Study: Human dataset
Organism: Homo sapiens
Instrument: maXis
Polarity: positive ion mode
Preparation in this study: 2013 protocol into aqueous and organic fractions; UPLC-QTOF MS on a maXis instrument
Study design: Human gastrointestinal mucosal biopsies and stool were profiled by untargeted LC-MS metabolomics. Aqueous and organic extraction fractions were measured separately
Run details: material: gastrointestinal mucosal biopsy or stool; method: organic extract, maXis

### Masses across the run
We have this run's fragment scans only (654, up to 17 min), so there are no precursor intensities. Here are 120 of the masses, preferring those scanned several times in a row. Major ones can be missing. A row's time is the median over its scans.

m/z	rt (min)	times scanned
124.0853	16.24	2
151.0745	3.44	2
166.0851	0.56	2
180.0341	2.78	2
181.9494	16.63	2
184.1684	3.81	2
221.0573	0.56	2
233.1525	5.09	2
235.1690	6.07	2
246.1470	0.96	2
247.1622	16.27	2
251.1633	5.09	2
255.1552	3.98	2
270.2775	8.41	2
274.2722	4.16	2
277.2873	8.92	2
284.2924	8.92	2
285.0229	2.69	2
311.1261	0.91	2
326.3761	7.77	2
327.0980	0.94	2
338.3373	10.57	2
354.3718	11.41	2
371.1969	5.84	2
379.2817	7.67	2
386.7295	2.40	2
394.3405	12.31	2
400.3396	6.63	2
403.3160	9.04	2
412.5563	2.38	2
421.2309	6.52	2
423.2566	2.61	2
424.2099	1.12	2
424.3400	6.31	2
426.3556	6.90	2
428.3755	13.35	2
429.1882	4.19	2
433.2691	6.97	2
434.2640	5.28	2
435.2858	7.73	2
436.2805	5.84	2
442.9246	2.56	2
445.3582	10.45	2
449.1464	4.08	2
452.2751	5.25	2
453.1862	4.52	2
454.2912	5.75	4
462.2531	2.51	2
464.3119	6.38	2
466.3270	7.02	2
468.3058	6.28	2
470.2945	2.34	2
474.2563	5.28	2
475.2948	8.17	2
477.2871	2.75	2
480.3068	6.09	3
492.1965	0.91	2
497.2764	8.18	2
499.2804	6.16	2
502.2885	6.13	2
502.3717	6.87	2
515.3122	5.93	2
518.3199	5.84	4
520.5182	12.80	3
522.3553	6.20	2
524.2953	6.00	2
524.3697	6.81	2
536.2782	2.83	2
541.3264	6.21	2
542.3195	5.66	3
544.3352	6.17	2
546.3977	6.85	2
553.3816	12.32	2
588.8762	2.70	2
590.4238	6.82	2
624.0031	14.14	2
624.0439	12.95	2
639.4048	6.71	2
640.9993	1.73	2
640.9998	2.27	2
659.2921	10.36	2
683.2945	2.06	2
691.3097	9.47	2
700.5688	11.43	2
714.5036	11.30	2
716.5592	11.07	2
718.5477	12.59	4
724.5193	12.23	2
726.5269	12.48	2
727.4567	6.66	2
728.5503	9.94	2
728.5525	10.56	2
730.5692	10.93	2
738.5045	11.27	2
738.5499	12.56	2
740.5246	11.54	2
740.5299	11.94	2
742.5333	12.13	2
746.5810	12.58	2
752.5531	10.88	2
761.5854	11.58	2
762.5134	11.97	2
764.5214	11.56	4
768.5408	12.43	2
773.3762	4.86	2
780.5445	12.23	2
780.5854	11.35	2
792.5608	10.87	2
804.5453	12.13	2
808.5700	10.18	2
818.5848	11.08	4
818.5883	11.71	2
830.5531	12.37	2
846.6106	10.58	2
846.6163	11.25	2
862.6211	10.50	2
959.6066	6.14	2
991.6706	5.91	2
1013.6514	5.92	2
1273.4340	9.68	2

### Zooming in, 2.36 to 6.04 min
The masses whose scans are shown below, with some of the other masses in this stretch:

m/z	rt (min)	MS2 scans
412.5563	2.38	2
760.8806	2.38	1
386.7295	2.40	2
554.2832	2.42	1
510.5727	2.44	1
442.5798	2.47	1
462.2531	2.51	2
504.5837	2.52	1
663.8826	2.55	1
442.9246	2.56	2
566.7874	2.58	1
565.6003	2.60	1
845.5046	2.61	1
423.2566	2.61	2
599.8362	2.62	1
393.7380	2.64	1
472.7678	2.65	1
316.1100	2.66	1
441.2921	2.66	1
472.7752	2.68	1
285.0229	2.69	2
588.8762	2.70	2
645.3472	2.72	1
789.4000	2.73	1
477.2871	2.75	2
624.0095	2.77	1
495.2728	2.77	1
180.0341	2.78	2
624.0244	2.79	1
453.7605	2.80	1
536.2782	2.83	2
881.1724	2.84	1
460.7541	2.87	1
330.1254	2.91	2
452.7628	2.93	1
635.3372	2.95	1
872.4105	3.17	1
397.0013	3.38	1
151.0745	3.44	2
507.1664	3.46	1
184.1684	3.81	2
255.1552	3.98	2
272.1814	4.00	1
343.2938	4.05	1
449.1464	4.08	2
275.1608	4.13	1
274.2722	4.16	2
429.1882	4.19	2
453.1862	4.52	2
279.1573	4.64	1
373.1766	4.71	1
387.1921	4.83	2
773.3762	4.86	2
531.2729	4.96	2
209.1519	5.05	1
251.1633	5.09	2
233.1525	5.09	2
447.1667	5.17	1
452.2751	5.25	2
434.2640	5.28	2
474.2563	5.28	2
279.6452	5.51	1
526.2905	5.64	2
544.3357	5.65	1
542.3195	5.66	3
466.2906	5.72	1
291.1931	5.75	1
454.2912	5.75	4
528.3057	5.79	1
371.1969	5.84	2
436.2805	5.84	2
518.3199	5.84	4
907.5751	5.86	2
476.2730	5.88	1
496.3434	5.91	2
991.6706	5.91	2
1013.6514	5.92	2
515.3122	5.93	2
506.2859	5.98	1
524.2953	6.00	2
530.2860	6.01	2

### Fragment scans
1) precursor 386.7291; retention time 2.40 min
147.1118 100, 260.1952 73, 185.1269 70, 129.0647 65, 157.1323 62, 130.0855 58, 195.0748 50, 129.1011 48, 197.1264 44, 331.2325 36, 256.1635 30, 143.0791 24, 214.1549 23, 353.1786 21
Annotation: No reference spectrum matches. No formula scored well. Low-mass fragments fit 129.0647 C5H9N2O2+.

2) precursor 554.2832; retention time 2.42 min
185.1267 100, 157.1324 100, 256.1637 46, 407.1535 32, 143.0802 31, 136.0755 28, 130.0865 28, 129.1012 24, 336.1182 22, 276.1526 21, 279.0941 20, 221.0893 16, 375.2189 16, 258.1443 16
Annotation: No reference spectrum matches. No formula scored well. Low-mass fragments fit 143.0802 C6H11N2O2+, 136.0755 C8H10NO+, 130.0865 C6H12NO2+.

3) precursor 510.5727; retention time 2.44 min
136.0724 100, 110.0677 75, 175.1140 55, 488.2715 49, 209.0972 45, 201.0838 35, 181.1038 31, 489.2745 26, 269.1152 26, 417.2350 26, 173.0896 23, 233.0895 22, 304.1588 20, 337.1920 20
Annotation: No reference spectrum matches. No formula scored well.

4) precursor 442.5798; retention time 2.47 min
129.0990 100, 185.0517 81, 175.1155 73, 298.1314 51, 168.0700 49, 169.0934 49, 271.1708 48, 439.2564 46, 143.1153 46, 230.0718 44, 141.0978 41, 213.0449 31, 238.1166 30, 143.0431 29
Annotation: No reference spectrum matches. No formula scored well. Low-mass fragments fit 143.0431 C5H7N2O3+.

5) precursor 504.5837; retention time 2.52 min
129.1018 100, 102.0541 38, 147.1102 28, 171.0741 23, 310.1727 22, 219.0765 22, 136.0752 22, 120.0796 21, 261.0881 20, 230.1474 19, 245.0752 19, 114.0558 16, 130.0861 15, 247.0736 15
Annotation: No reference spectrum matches. No formula scored well. Low-mass fragments fit 130.0861 C6H12NO2+, 120.0796 C8H10N+, 102.0541 C4H8NO2+.

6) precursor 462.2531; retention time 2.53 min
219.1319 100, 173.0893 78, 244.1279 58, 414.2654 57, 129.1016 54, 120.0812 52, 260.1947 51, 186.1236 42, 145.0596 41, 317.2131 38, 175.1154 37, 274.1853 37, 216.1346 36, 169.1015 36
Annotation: Likely formula C19H35N5O8 ([M+H]+, ion C19H36N5O8+). A better scan would help confirm this. (p = 0.89).
Peak assignments: m/z 120.0812 C8H10N+; m/z 129.1016 C6H13N2O+; m/z 145.0596 C5H9N2O3+; m/z 186.1236 C8H16N3O2+; m/z 219.1319 C9H19N2O4+; m/z 244.1279 C10H18N3O4+; m/z 260.1947 C12H26N3O3+; m/z 274.1853 C11H24N5O3+

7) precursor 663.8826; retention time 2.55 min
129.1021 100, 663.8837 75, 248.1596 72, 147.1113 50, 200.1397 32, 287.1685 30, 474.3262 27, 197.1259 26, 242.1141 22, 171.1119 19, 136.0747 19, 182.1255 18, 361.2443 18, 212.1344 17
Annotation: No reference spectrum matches. No formula scored well. Low-mass fragments fit 147.1113 C6H15N2O2+, 129.1021 C6H13N2O+.

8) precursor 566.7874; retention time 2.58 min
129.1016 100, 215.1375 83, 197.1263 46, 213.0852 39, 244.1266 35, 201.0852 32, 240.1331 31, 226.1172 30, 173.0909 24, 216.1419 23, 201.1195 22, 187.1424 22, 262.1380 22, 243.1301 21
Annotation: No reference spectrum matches. No formula scored well.

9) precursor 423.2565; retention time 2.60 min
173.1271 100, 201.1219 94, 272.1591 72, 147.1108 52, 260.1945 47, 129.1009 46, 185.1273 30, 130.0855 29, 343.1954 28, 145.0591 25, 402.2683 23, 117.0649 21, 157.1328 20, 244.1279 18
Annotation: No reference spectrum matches. No formula scored well. Low-mass fragments fit 147.1108 C6H15N2O2+, 145.0591 C5H9N2O3+, 117.0649 C4H9N2O2+.

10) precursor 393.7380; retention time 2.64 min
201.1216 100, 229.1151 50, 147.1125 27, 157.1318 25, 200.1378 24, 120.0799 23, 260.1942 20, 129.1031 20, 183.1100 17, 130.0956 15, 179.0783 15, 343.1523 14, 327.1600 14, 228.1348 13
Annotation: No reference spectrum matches. No formula scored well. Low-mass fragments fit 130.0956 C5H12N3O+, 120.0799 C8H10N+.

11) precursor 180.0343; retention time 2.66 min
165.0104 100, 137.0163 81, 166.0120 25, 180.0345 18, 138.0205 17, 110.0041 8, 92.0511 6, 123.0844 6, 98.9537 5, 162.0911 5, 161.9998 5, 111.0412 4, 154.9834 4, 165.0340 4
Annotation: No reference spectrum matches. No formula scored well.

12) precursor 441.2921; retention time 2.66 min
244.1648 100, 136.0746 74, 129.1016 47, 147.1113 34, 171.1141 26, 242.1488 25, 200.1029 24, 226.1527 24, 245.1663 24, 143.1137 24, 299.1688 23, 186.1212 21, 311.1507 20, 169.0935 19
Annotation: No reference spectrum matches. No formula scored well. Low-mass fragments fit 147.1113 C6H15N2O2+.

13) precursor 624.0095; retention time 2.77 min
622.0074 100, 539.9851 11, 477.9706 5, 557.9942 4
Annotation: Likely inorganic or metal-containing ion. (p = 0.80)

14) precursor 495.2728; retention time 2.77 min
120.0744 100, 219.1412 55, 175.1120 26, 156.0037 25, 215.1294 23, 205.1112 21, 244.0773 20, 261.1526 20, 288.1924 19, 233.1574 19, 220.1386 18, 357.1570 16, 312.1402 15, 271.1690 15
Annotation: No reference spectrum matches. No formula scored well.

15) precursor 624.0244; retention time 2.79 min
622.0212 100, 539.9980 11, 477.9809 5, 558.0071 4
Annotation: Likely inorganic or metal-containing ion. A better scan would help confirm this. (p = 0.72)

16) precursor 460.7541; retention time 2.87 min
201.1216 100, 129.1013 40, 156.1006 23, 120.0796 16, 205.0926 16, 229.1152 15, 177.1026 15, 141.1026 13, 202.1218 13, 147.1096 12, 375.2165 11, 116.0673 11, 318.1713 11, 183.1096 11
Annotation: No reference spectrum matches. No formula scored well. Low-mass fragments fit 141.1026 C7H13N2O+, 120.0796 C8H10N+.

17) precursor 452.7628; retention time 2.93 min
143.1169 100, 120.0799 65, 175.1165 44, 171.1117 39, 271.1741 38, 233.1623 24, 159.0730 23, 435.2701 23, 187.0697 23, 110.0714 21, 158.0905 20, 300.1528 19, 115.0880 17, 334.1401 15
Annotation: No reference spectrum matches. No formula scored well. Low-mass fragments fit 120.0799 C8H10N+.

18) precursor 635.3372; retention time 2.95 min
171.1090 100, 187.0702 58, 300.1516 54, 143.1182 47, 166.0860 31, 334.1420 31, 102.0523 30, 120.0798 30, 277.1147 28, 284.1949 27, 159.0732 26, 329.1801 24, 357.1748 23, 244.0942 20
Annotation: Likely formula C30H46N6O9 ([M+H]+, ion C30H47N6O9+). (p = 0.93).
Peak assignments: m/z 120.0798 C8H10N+; m/z 143.1182 C7H15N2O+; m/z 166.0860 C9H12NO2+; m/z 284.1949 C14H26N3O3+; m/z 334.1420 C21H20NO3+; m/z 357.1748 C15H25N4O6+

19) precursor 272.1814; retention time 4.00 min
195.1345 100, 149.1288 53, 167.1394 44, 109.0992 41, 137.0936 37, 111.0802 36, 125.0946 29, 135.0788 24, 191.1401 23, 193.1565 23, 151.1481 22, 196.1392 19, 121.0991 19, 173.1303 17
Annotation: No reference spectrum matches. No formula scored well.

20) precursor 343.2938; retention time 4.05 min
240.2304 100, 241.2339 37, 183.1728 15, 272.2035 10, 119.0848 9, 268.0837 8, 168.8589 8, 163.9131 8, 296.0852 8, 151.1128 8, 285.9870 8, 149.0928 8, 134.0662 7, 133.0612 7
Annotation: Best ion formula, uncertain: C19H39N2O3+. (p = 0.89). Likely class: Carboxylic acids and derivatives.
Peak assignments: m/z 119.0848 C9H11+; m/z 133.0612 C4H9N2O3+; m/z 183.1728 C12H23O+; m/z 240.2304 C15H30NO+

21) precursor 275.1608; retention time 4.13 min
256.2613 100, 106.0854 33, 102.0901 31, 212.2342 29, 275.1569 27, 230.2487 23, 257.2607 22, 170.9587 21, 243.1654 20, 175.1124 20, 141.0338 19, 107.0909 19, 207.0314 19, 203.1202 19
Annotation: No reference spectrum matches. No formula scored well. Low-mass fragments fit 106.0854 C4H12NO2+.

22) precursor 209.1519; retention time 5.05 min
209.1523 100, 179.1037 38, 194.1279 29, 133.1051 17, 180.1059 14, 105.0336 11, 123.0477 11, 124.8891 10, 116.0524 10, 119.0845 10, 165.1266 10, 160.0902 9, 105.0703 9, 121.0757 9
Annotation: Best ion formula, uncertain: C13H21O2+.

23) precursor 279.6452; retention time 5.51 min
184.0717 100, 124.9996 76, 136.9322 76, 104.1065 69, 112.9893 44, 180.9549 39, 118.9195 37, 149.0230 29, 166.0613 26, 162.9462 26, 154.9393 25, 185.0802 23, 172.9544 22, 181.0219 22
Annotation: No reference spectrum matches. No formula scored well.

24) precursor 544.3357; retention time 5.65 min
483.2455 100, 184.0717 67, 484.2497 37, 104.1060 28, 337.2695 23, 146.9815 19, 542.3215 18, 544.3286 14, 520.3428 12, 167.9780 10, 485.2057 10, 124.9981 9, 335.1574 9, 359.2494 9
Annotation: Composition C28H51NO7P+; not identified further. A better scan would help confirm this.

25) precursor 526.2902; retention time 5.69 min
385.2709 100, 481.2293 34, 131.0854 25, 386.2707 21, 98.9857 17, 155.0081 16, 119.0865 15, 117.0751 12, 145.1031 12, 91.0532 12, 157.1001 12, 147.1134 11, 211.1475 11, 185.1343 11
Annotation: Best ion formula, uncertain: C27H45NO7P+. (p = 0.87). Likely class: Glycerophospholipids.
Peak assignments: m/z 91.0532 C7H7+; m/z 131.0854 C10H11+; m/z 157.1001 C12H13+; m/z 211.1475 C16H19+; m/z 385.2709 C25H37O3+; m/z 481.2293 C25H38O7P+ (C2H7N lost)

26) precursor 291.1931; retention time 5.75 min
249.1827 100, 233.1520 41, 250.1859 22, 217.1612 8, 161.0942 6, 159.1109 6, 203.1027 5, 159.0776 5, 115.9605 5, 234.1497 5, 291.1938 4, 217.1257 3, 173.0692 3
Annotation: Best ion formula, uncertain: C18H27O3+. A better scan would help confirm this. (p = 0.89).
Peak assignments: m/z 161.0942 C11H13O+; m/z 233.1520 C15H21O2+ (C3H6O lost); m/z 249.1827 C16H25O2+ (C2H2O lost); m/z 291.1938 C18H27O3+ (precursor)

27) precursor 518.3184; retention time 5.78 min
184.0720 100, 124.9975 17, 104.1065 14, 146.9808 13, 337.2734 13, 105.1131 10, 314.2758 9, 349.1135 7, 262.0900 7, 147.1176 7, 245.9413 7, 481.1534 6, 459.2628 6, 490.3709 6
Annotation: Composition C24H50NNaO7P+; not identified further. (p = 0.97). Likely class: Glycerophospholipids. A better scan would help confirm this.
Peak assignments: m/z 104.1065 C5H14NO+; m/z 146.9808 C2H5NaO4P+; m/z 337.2734 C21H37O3+

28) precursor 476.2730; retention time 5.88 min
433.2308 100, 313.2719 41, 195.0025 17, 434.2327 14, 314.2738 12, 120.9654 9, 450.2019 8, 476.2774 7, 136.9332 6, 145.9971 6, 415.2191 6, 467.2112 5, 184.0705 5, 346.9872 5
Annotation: Likely the lipid LPE 16:0 (C21H44NO7P, [M+Na]+). (p = 0.88).
Peak assignments: m/z 145.9971 C2H6NNaO3P+; m/z 195.0025 C3H9NaO6P+; m/z 313.2719 C19H37O3+; m/z 415.2191 C19H37NaO6P+ (C2H7NO lost); m/z 433.2308 C19H39NaO7P+ (C2H5N lost); m/z 476.2774 C21H44NNaO7P+ (precursor)

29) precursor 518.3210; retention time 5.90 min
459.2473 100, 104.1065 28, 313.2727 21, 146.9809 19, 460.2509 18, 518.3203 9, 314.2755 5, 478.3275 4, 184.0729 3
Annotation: Lipid LPC 16:0 (C24H50NO7P, [M+Na]+); chains and positions are not fixed. (p = 0.96).
Peak assignments: m/z 104.1065 C5H14NO+; m/z 146.9809 C2H5NaO4P+; m/z 313.2727 C19H37O3+; m/z 459.2473 C21H41NaO7P+ (C3H9N lost); m/z 518.3203 C24H50NNaO7P+ (precursor)

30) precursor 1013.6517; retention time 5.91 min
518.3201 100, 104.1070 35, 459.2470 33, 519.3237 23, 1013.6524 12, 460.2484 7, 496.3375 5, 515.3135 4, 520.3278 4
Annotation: Comes out with scan 29, and together they fit one molecule, C24H50NO7P, as [M+Na]+ there and [2M+Na]+ here. So this ion is probably C48H100N2NaO14P2+.
Peak assignments: m/z 104.1070 C5H14NO+; m/z 1013.6524 C48H100N2NaO14P2+ (precursor)

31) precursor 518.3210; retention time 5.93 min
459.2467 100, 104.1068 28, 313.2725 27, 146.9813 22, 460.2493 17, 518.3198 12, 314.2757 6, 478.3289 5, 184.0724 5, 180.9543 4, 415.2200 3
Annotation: Lipid LPC 16:0 (C24H50NO7P, [M+Na]+); chains and positions are not fixed. (p = 0.96).
Peak assignments: m/z 104.1068 C5H14NO+; m/z 146.9813 C2H5NaO4P+; m/z 313.2725 C19H37O3+; m/z 459.2467 C21H41NaO7P+ (C3H9N lost); m/z 478.3289 C24H49NO6P+ (HNaO lost); m/z 518.3198 C24H50NNaO7P+ (precursor)

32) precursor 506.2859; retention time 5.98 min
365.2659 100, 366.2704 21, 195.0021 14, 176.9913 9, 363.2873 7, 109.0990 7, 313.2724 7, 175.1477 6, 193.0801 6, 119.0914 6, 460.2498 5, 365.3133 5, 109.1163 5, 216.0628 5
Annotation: Best ion formula, uncertain: C24H45NO8P+. A better scan would help confirm this. (p = 0.74).
Peak assignments: m/z 175.1477 C13H19+; m/z 313.2724 C19H37O3+; m/z 363.2873 C23H39O3+; m/z 365.2659 C22H37O4+

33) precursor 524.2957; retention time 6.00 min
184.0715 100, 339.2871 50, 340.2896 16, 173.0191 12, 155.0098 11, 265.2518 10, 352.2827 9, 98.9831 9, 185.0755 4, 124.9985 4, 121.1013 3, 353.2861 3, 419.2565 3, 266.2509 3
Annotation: Lipid LPS 18:1 (C24H46NO9P, [M+H]+); chains and positions are not fixed. (p = 0.97).
Peak assignments: m/z 98.9831 H4O4P+; m/z 155.0098 C3H8O5P+; m/z 173.0191 C3H10O6P+; m/z 184.0715 C5H15NO4P+; m/z 265.2518 C18H33O+; m/z 339.2871 C21H39O3+; m/z 352.2827 C21H38NO3+

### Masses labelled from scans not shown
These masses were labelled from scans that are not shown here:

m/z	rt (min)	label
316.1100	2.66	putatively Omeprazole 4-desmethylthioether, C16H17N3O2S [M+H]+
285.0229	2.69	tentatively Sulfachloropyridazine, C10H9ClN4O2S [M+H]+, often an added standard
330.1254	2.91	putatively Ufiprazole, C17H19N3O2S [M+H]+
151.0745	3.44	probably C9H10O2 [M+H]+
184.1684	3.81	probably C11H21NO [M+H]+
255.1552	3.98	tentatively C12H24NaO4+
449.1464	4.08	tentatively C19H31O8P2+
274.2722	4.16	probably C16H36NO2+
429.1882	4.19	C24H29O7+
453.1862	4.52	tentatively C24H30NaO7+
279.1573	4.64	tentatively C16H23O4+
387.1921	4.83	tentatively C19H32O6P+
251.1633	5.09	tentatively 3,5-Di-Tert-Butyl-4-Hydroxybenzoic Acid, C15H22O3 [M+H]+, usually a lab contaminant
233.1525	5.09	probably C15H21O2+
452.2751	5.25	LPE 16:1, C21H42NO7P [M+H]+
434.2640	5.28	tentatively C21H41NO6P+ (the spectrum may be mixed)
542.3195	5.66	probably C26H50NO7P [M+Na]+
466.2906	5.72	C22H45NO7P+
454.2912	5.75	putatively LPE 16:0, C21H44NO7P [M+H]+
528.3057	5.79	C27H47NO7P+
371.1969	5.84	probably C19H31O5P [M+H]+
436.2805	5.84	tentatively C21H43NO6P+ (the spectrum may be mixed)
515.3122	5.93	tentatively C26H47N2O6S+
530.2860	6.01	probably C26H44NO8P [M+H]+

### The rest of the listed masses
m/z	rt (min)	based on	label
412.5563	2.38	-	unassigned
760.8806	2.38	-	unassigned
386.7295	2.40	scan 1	unassigned
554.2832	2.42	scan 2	unassigned
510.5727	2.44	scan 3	unassigned
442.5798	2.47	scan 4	unassigned
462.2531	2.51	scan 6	probably C19H35N5O8 [M+H]+
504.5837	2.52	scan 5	unassigned
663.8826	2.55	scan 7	unassigned
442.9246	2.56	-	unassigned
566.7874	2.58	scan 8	unassigned
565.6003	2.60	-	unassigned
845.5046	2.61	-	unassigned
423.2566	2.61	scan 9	unassigned
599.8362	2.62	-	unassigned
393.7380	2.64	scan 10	unassigned
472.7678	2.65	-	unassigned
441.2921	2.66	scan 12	unassigned
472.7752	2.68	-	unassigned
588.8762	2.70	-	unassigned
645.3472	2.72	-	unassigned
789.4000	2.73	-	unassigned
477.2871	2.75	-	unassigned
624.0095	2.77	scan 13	probably an inorganic or metal-containing ion
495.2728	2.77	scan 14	unassigned
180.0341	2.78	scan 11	unassigned
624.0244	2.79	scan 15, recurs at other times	probably an inorganic or metal-containing ion (perhaps background, or a peak's tail)
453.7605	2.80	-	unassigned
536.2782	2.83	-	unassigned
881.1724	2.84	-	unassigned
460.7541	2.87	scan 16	unassigned
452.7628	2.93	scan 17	unassigned
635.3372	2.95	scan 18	probably C30H46N6O9 [M+H]+
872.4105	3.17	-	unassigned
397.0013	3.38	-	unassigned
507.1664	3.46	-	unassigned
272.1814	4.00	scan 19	unassigned
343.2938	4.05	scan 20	tentatively C19H39N2O3+
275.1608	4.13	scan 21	unassigned
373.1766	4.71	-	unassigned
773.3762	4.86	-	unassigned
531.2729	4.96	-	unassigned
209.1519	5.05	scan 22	tentatively C13H21O2+
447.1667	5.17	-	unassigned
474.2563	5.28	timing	probably [M+Na]+ of the molecule that gives 452.2751 (LPE 16:1)
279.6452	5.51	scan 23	unassigned
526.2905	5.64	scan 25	tentatively C27H45NO7P+
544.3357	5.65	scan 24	probably C28H51NO7P+
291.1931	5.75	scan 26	tentatively C18H27O3+
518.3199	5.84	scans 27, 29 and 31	LPC 16:0, C24H50NO7P [M+Na]+
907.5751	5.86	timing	probably [2M+H]+ of the molecule that gives 476.2730 (likely LPE 16:0)
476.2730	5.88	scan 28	likely LPE 16:0, C21H44NO7P [M+Na]+
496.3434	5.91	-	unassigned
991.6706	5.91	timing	probably [2M+H]+ of the molecule that gives 518.3199 (LPC 16:0)
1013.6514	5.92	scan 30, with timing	probably [2M+Na]+ of the molecule that gives 518.3199 (LPC 16:0)
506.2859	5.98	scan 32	tentatively C24H45NO8P+
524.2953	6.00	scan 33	LPS 18:1, C24H46NO9P [M+H]+

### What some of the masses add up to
- At 5.25 min, 2 masses probably come from one molecule, LPE 16:1 (C21H42NO7P): 452.2751 [M+H]+ and 474.2563 [M+Na]+.
- At 5.84 min, 3 masses probably come from one molecule, LPC 16:0 (C24H50NO7P): 518.3199 [M+Na]+, 991.6706 [2M+H]+ and 1013.6514 [2M+Na]+.
- At 5.88 min, 2 masses probably come from one molecule, likely LPE 16:0 (C21H44NO7P): 476.2730 [M+Na]+ and 907.5751 [2M+H]+.